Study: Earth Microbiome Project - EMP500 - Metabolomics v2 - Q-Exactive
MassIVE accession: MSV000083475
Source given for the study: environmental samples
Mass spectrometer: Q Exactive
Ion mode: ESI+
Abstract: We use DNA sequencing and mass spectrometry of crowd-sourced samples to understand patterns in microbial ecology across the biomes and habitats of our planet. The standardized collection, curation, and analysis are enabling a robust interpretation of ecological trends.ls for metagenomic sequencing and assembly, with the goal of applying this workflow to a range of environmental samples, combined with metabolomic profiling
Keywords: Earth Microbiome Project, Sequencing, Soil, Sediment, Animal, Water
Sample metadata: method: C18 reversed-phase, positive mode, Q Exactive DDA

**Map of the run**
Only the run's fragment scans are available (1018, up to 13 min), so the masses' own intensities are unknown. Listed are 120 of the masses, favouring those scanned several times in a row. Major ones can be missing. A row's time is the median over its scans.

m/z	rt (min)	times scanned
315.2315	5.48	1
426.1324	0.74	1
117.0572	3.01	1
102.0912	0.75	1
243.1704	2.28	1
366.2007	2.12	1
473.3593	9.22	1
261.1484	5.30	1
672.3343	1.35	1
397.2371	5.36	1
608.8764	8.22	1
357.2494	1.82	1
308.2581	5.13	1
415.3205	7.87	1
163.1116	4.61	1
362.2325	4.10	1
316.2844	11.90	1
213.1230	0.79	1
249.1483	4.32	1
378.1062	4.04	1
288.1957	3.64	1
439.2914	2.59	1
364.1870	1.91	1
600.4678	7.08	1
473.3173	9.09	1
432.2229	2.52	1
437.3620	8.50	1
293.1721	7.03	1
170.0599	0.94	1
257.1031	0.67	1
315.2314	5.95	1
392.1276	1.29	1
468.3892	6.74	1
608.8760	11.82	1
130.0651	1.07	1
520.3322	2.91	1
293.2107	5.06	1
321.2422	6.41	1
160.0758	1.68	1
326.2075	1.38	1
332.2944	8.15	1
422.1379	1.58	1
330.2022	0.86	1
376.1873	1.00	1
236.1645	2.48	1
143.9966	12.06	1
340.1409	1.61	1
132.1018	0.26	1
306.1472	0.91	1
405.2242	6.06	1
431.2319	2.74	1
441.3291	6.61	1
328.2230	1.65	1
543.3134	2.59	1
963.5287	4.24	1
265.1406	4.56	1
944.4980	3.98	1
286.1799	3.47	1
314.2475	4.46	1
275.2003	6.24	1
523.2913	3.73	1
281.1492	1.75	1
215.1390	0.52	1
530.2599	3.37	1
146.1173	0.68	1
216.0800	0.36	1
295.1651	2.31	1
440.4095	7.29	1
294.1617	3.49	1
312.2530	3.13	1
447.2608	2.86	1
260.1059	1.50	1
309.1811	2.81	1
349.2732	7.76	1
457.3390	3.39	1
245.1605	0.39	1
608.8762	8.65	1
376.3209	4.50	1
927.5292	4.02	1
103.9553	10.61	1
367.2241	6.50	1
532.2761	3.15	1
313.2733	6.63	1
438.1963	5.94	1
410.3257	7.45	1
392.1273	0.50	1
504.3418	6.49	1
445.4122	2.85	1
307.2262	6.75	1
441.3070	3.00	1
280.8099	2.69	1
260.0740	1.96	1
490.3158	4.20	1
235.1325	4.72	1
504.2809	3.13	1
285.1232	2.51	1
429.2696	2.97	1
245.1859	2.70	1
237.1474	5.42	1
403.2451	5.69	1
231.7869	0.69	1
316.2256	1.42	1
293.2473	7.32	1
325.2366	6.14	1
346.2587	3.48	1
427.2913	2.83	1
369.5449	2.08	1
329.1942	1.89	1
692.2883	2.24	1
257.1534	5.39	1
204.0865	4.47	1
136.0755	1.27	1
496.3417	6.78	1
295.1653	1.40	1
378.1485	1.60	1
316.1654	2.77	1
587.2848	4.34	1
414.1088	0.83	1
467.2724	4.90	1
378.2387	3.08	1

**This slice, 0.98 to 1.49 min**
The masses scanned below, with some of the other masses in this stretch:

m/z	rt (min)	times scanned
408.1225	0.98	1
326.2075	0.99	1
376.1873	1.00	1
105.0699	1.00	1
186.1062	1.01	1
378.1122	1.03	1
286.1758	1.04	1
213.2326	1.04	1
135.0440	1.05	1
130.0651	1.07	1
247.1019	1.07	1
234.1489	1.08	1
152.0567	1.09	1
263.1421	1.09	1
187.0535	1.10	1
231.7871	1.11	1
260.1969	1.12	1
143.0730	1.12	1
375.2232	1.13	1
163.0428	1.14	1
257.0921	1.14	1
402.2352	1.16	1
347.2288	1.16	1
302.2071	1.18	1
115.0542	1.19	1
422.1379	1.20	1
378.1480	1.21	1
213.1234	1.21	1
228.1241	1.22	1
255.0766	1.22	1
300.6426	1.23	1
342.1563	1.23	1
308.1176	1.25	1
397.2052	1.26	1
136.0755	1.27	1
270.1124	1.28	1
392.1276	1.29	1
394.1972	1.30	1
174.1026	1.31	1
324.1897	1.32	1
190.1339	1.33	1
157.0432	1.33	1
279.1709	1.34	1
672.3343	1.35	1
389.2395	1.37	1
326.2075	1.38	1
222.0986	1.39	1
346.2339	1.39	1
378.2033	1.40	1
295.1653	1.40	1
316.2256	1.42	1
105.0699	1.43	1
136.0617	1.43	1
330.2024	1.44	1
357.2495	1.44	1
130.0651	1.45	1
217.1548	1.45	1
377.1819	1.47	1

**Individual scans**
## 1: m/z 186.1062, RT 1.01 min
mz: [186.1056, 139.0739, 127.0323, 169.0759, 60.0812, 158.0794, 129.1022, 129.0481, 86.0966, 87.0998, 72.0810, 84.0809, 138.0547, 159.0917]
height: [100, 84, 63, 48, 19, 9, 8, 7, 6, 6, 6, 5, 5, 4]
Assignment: Ion formula C8H16N3S+; adduct and structure open. May be an in-source fragment.

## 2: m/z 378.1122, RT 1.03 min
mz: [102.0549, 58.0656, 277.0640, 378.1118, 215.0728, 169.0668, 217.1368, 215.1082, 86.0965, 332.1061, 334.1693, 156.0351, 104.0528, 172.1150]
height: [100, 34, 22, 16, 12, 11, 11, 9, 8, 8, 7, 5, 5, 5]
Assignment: Formula candidates: C17H20N3O5S+, score 0.34. Low-mass fragments fit 102.0549 C4H8NO2+, 86.0965 C5H12N+, 58.0656 C3H8N+.

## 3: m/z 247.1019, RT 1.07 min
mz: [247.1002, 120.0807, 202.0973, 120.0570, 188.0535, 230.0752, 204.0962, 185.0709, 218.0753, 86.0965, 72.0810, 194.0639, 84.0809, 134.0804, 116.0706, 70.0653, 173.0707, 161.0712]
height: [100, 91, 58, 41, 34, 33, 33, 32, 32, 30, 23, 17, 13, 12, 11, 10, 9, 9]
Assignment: Best ion formula, uncertain: C11H12N5O2+. The selected precursor is its M+1 isotope peak.

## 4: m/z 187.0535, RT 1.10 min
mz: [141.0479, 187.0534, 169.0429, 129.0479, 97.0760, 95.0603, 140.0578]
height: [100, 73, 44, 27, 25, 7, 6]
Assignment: Likely formula C7H10N2O2S ([M+H]+, ion C7H11N2O2S+). Estimated probability 0.96.

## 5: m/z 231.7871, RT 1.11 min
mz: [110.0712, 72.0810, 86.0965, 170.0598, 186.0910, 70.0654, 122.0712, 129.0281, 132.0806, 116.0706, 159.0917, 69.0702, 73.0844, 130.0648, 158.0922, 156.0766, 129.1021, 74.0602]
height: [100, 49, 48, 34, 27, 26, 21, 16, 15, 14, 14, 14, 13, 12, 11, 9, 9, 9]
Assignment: Unassigned.

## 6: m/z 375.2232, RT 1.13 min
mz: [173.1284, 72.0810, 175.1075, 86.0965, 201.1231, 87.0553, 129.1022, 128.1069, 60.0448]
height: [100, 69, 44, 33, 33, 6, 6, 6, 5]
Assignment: Likely formula C16H30N4O6 ([M+H]+, ion C16H31N4O6+). Estimated probability 0.99.
Candidates for C16H30N4O6 [M+H]+, with the chance of each: 0.07 CCC(C)C(NC(=O)C(N)CO)C(=O)NC(C(=O)NCC(=O)O)C(C)C (in silico); 0.05 CC(C)CC(NC(=O)C(N)CO)C(=O)NC(C(=O)NCC(=O)O)C(C)C (in silico); 0.88 none of these

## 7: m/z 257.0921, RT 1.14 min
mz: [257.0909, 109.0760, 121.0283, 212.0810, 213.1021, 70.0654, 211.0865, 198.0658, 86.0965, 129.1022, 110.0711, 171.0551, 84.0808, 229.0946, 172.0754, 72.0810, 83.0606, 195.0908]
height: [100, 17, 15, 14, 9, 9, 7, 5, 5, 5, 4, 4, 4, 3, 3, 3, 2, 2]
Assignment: Precursor loses CO2 to 213.1021, CH2O2 to 211.0865. Low-mass fragments fit 110.0711 C5H8N3+, 109.0760 C6H9N2+, 83.0606 C4H7N2+, 72.0810 C4H10N+, 70.0654 C4H8N+.

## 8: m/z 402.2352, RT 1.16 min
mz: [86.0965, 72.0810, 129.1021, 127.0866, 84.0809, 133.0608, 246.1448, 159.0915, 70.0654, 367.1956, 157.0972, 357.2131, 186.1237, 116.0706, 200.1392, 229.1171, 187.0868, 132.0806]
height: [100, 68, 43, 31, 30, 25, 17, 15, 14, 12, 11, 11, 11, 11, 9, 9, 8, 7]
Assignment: Likely formula C17H31N5O6 ([M+H]+, ion C17H32N5O6+). This scan alone may not settle the call. Estimated probability 0.72.
Candidates for C17H31N5O6 [M+H]+, with the chance of each: 0.07 CCC(C)C(N)C(=O)NCC(=O)NC(C(=O)NC(CC(N)=O)C(=O)O)C(C)C (in silico); 0.05 CC(C)CC(N)C(=O)NCC(=O)NC(C(=O)NC(CC(N)=O)C(=O)O)C(C)C (in silico); 0.88 none of these

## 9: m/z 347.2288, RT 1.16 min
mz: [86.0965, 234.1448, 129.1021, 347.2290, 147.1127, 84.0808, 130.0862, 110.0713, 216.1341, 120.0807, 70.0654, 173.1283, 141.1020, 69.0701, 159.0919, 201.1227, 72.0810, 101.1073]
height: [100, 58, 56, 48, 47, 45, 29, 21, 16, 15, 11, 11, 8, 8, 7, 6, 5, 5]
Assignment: [M+H]+ of C15H30N4O5; a weak lead is isoleucylseryllysine, CCC(C)C(N)C(=O)NC(CO)C(=O)NC(CCCCN)C(=O)O or something close to it. Estimated probability 0.52. Likely class: Polypeptides.
Candidates for C15H30N4O5 [M+H]+, with the chance of each: 0.41 isoleucylseryllysine, CCC(C)C(N)C(=O)NC(CO)C(=O)NC(CCCCN)C(=O)O; 0.59 none of these

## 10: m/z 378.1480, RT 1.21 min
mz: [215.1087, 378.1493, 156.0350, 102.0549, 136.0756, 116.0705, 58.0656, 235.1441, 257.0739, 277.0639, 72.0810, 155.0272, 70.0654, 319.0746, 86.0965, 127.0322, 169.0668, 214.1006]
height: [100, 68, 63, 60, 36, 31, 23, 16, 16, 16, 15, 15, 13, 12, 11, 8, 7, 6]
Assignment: Precursor ion composition C18H24N3O4S+; no structure assigned.

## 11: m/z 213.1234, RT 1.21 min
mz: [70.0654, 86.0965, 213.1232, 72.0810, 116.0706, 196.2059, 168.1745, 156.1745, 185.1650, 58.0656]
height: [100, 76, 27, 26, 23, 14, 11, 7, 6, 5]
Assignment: Likely formula C10H16N2O3 ([M+H]+, ion C10H17N2O3+). Estimated probability 0.97. Likely class: Carboxylic acids and derivatives.
Candidates for C10H16N2O3 [M+H]+, with the chance of each: 0.35 Pro-Pro, O=C(O)C1CCCN1C(=O)C1CCCN1; 0.65 none of these

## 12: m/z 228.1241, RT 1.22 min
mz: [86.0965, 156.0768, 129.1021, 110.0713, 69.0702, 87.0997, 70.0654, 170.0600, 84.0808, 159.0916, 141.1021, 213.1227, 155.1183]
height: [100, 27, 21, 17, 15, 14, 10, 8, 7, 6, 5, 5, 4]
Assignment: Formula candidates: C12H14N5+, score 0.60. Top candidate: [M+H]+ of C12H13N5. Low-mass fragments fit 159.0916 C10H11N2+, 86.0965 C5H12N+, 84.0808 C5H10N+, 70.0654 C4H8N+, 69.0702 C5H9+.

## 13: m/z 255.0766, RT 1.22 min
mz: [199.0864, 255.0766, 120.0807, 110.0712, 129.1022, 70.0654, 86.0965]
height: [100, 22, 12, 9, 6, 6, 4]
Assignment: Formula candidates: C14H11N2O3+, score 0.73. Low-mass fragments fit 70.0654 C4H8N+.

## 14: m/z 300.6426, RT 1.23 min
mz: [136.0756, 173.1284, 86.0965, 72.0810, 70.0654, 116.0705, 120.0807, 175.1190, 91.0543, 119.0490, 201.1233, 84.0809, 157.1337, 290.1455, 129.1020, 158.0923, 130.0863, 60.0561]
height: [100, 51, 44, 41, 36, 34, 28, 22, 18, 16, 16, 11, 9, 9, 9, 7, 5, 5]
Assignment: Low-mass fragments fit 91.0543 C7H7+, 86.0965 C5H12N+, 84.0809 C5H10N+, 72.0810 C4H10N+, 70.0654 C4H8N+.

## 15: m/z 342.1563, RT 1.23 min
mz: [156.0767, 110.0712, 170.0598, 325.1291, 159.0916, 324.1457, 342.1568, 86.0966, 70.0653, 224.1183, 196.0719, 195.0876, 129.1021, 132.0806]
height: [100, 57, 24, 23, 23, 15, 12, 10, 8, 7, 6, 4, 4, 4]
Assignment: Fragments: 325.1291 C17H17N4O3+, 324.1457 C17H18N5O2+, 170.0598 C11H8NO+, 159.0916 C10H11N2+, 156.0767 C6H10N3O2+, 110.0712 C5H8N3+. Ion formula C17H20N5O3+; adduct and structure open. Estimated probability 0.99.

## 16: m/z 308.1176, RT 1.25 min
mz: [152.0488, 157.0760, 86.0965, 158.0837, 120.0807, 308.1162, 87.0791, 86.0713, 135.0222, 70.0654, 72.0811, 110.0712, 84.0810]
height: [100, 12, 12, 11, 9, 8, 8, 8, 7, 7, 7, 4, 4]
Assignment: Formula candidates: C13H18N5O2S+, score 0.51. Top candidate: [M+H]+ of C13H17N5O2S. If C13H18N5O2S+: peaks explained: 157.0760 C10H9N2+, 120.0807 C8H10N+, 86.0965 C5H12N+.

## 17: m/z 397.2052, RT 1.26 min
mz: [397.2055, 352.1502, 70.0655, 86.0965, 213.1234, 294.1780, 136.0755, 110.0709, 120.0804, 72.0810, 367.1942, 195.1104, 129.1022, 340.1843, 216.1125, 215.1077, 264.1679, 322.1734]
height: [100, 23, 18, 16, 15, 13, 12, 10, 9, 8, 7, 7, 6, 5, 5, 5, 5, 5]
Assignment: Likely formula C16H30N4O6 ([M+Na]+, ion C16H30N4NaO6+). Another ion of the same compound would help confirm this. Estimated probability 0.86.

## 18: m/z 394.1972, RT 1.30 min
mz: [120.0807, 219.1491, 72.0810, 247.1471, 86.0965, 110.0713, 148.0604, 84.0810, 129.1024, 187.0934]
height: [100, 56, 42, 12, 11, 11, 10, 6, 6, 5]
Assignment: Likely formula C19H27N3O6 ([M+H]+, ion C19H28N3O6+). This scan alone may not settle the call. Estimated probability 0.86.
Candidates for C19H27N3O6 [M+H]+, with the chance of each: 0.19 Phe-Val-Glu, CC(C)C(NC(=O)C(N)Cc1ccccc1)C(=O)NC(CCC(=O)O)C(=O)O; 0.04 Val-Phe-Glu, CC(C)C(N)C(=O)NC(Cc1ccccc1)C(=O)NC(CCC(=O)O)C(=O)O; 0.77 none of these

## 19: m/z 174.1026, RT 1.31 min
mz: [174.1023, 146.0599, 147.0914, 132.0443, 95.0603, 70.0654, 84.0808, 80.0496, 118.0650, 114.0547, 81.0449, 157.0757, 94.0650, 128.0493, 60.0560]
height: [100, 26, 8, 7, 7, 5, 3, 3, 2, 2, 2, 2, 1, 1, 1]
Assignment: Best ion formula, uncertain: C10H12N3+.

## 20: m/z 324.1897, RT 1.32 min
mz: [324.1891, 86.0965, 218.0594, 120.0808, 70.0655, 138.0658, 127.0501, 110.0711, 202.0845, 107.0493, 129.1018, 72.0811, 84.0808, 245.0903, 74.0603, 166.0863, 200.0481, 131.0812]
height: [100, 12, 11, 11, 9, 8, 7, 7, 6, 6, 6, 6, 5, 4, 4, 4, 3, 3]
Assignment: Likely formula C14H27N3O4 ([M+Na]+, ion C14H27N3NaO4+). Another ion of the same compound would help confirm this. Estimated probability 0.79.

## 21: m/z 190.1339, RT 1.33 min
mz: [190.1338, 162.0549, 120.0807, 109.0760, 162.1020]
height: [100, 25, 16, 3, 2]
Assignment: Low-mass fragments fit 162.1020 C9H12N3+, 120.0807 C8H10N+, 109.0760 C6H9N2+.

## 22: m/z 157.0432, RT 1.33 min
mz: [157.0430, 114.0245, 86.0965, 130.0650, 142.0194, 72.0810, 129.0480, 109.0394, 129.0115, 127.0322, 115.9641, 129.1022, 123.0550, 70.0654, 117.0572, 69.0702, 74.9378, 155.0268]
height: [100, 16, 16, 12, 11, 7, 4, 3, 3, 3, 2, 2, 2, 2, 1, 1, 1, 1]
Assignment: Best ion formula, uncertain: C6H9N2OS+. Estimated probability 0.70.
Candidates for C6H8N2OS [M+H]+, with the chance of each: 0.06 2-methoxy-3-methylsulfanylpyrazine, COc1nccnc1SC; 0.04 5-methyl-2-methylsulfanyl-1H-imidazole-4-carbaldehyde, CSc1nc(C=O)c(C)[nH]1; 0.03 3-methyl-2-methylsulfanylimidazole-4-carbaldehyde, CSc1ncc(C=O)n1C; 0.87 none of these

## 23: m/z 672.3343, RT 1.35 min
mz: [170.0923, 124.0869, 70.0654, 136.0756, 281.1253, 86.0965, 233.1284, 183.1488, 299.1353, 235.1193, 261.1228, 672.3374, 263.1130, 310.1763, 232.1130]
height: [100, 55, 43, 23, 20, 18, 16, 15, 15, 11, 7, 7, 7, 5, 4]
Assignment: Ion formula C32H46N7O9+; adduct and structure open. Estimated probability 0.98.

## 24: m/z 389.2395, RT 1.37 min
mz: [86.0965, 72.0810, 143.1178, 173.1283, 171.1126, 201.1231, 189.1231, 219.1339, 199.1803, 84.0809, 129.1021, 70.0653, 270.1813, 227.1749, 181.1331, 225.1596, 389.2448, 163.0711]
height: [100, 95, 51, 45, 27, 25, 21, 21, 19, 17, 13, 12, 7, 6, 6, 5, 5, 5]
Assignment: Assigned product ions: 143.1178 C7H15N2O+, 86.0965 C5H12N+, 72.0810 C4H10N+. Likely formula C17H32N4O6 ([M+H]+, ion C17H33N4O6+). Estimated probability 0.96. Likely class: Polypeptides.
Candidates for C17H32N4O6 [M+H]+, with the chance of each: 0.13 CCC(C)C(NC(=O)CN)C(=O)NC(C(=O)NC(C(=O)O)C(C)O)C(C)C (in silico); 0.87 none of these

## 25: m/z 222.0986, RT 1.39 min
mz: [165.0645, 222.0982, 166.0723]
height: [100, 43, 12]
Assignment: Likely formula C9H11N5O2 ([M+H]+, ion C9H12N5O2+). Estimated probability 0.93. Likely class: Pteridines and derivatives.

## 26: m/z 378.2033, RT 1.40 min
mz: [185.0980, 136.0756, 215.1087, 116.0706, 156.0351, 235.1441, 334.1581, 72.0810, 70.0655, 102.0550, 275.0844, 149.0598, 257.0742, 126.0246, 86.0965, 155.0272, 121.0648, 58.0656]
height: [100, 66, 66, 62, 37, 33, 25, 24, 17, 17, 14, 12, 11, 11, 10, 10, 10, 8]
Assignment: Best ion formula, uncertain: C19H28N3O5+. This scan alone may not settle the call.

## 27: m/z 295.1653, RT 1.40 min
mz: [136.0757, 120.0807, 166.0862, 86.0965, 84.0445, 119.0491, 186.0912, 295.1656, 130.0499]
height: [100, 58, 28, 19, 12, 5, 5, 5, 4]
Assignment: Characteristic ions: 136.0757 tyrosine immonium, 120.0807 phenylalanine immonium, 86.0965 leucine/isoleucine immonium. C15H22N2O4, [M+H]+: H-Tyr-Leu-OH or an isomer (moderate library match). CC(C)CC(NC(=O)C(N)Cc1ccc(O)cc1)C(=O)O. Belongs to Organic acids and derivatives > Carboxylic acids and derivatives.

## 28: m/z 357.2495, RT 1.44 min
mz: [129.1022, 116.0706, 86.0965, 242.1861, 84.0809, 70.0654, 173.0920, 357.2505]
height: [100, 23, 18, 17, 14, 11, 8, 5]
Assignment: [M+H]+ of C17H32N4O4; a weak lead is Lys-Leu-Pro, CC(C)CC(NC(=O)C(N)CCCCN)C(=O)N1CCCC1C(=O)O or something close to it. Estimated probability 0.51.
Candidates for C17H32N4O4 [M+H]+, with the chance of each: 0.14 Lys-Leu-Pro, CC(C)CC(NC(=O)C(N)CCCCN)C(=O)N1CCCC1C(=O)O; 0.14 Lys-Ile-Pro, CCC(C)C(NC(=O)C(N)CCCCN)C(=O)N1CCCC1C(=O)O; 0.72 none of these

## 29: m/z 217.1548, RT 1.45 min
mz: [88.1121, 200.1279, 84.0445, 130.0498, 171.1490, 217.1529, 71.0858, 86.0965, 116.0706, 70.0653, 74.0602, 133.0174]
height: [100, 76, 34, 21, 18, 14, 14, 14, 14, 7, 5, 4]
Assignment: Peaks explained: 200.1279 C10H18NO3+, 130.0498 C5H8NO3+, 88.1121 C5H14N+, 84.0445 C4H6NO+. Likely formula C10H20N2O3 ([M+H]+, ion C10H21N2O3+). Estimated probability 0.97.
Candidates for C10H20N2O3 [M+H]+, with the chance of each: 0.17 2-amino-5-oxo-5-(pentylamino)pentanoic acid, CCCCCNC(=O)CCC(N)C(=O)O; 0.08 CC(C)CCNC(=O)CCC(N)C(=O)O (in silico); 0.05 2-amino-5-(2-methylbutylamino)-5-oxopentanoic acid, CCC(C)CNC(=O)CCC(N)C(=O)O (in silico); 0.70 none of these

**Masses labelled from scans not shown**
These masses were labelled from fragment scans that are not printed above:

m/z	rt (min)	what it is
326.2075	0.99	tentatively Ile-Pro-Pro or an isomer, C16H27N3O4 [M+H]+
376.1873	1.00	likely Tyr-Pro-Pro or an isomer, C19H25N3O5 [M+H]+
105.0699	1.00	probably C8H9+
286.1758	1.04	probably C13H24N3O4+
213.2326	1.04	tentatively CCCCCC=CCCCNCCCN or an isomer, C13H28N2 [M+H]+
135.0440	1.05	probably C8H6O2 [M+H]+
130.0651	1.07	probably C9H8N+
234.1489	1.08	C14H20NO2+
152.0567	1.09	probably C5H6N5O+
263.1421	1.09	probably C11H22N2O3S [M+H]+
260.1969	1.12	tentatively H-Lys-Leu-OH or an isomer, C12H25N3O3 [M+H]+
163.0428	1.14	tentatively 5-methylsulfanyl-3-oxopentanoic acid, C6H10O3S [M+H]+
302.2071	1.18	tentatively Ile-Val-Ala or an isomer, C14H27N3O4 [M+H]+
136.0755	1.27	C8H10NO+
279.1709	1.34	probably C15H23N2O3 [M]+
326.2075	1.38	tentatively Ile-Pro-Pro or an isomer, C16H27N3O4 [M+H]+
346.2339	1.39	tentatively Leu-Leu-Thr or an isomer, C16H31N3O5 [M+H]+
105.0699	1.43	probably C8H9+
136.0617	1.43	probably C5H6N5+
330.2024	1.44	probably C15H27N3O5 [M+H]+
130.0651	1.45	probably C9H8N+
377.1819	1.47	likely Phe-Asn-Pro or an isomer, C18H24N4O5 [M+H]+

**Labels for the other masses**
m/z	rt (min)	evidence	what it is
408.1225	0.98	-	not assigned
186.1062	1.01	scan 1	probably C8H16N3S+
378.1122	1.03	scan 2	not assigned
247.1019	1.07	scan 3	perhaps an isotope peak of C11H12N5O2+
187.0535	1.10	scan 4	probably C7H10N2O2S [M+H]+
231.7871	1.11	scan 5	not assigned
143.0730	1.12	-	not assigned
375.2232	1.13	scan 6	probably C16H30N4O6 [M+H]+
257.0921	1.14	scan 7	not assigned
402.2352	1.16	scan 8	probably C17H31N5O6 [M+H]+
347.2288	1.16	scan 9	tentatively isoleucylseryllysine or an isomer, C15H30N4O5 [M+H]+
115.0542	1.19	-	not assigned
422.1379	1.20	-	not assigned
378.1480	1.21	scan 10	C18H24N3O4S+
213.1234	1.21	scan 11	probably C10H16N2O3 [M+H]+
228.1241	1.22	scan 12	not assigned
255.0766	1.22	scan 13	not assigned
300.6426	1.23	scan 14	not assigned
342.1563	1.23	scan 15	C17H20N5O3+
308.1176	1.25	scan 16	not assigned
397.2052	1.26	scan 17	probably C16H30N4O6 [M+Na]+
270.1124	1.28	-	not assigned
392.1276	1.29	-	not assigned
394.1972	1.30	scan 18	probably C19H27N3O6 [M+H]+
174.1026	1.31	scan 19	tentatively C10H12N3+
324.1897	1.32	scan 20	probably C14H27N3O4 [M+Na]+
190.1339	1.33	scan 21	not assigned
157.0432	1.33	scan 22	tentatively C6H9N2OS+
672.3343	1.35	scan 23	C32H46N7O9+
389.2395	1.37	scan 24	probably C17H32N4O6 [M+H]+
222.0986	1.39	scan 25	probably C9H11N5O2 [M+H]+
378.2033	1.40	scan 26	tentatively C19H28N3O5+
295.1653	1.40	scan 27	tentatively H-Tyr-Leu-OH or an isomer, C15H22N2O4 [M+H]+
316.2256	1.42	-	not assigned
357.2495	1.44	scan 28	tentatively Lys-Leu-Pro or an isomer, C17H32N4O4 [M+H]+
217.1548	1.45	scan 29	probably C10H20N2O3 [M+H]+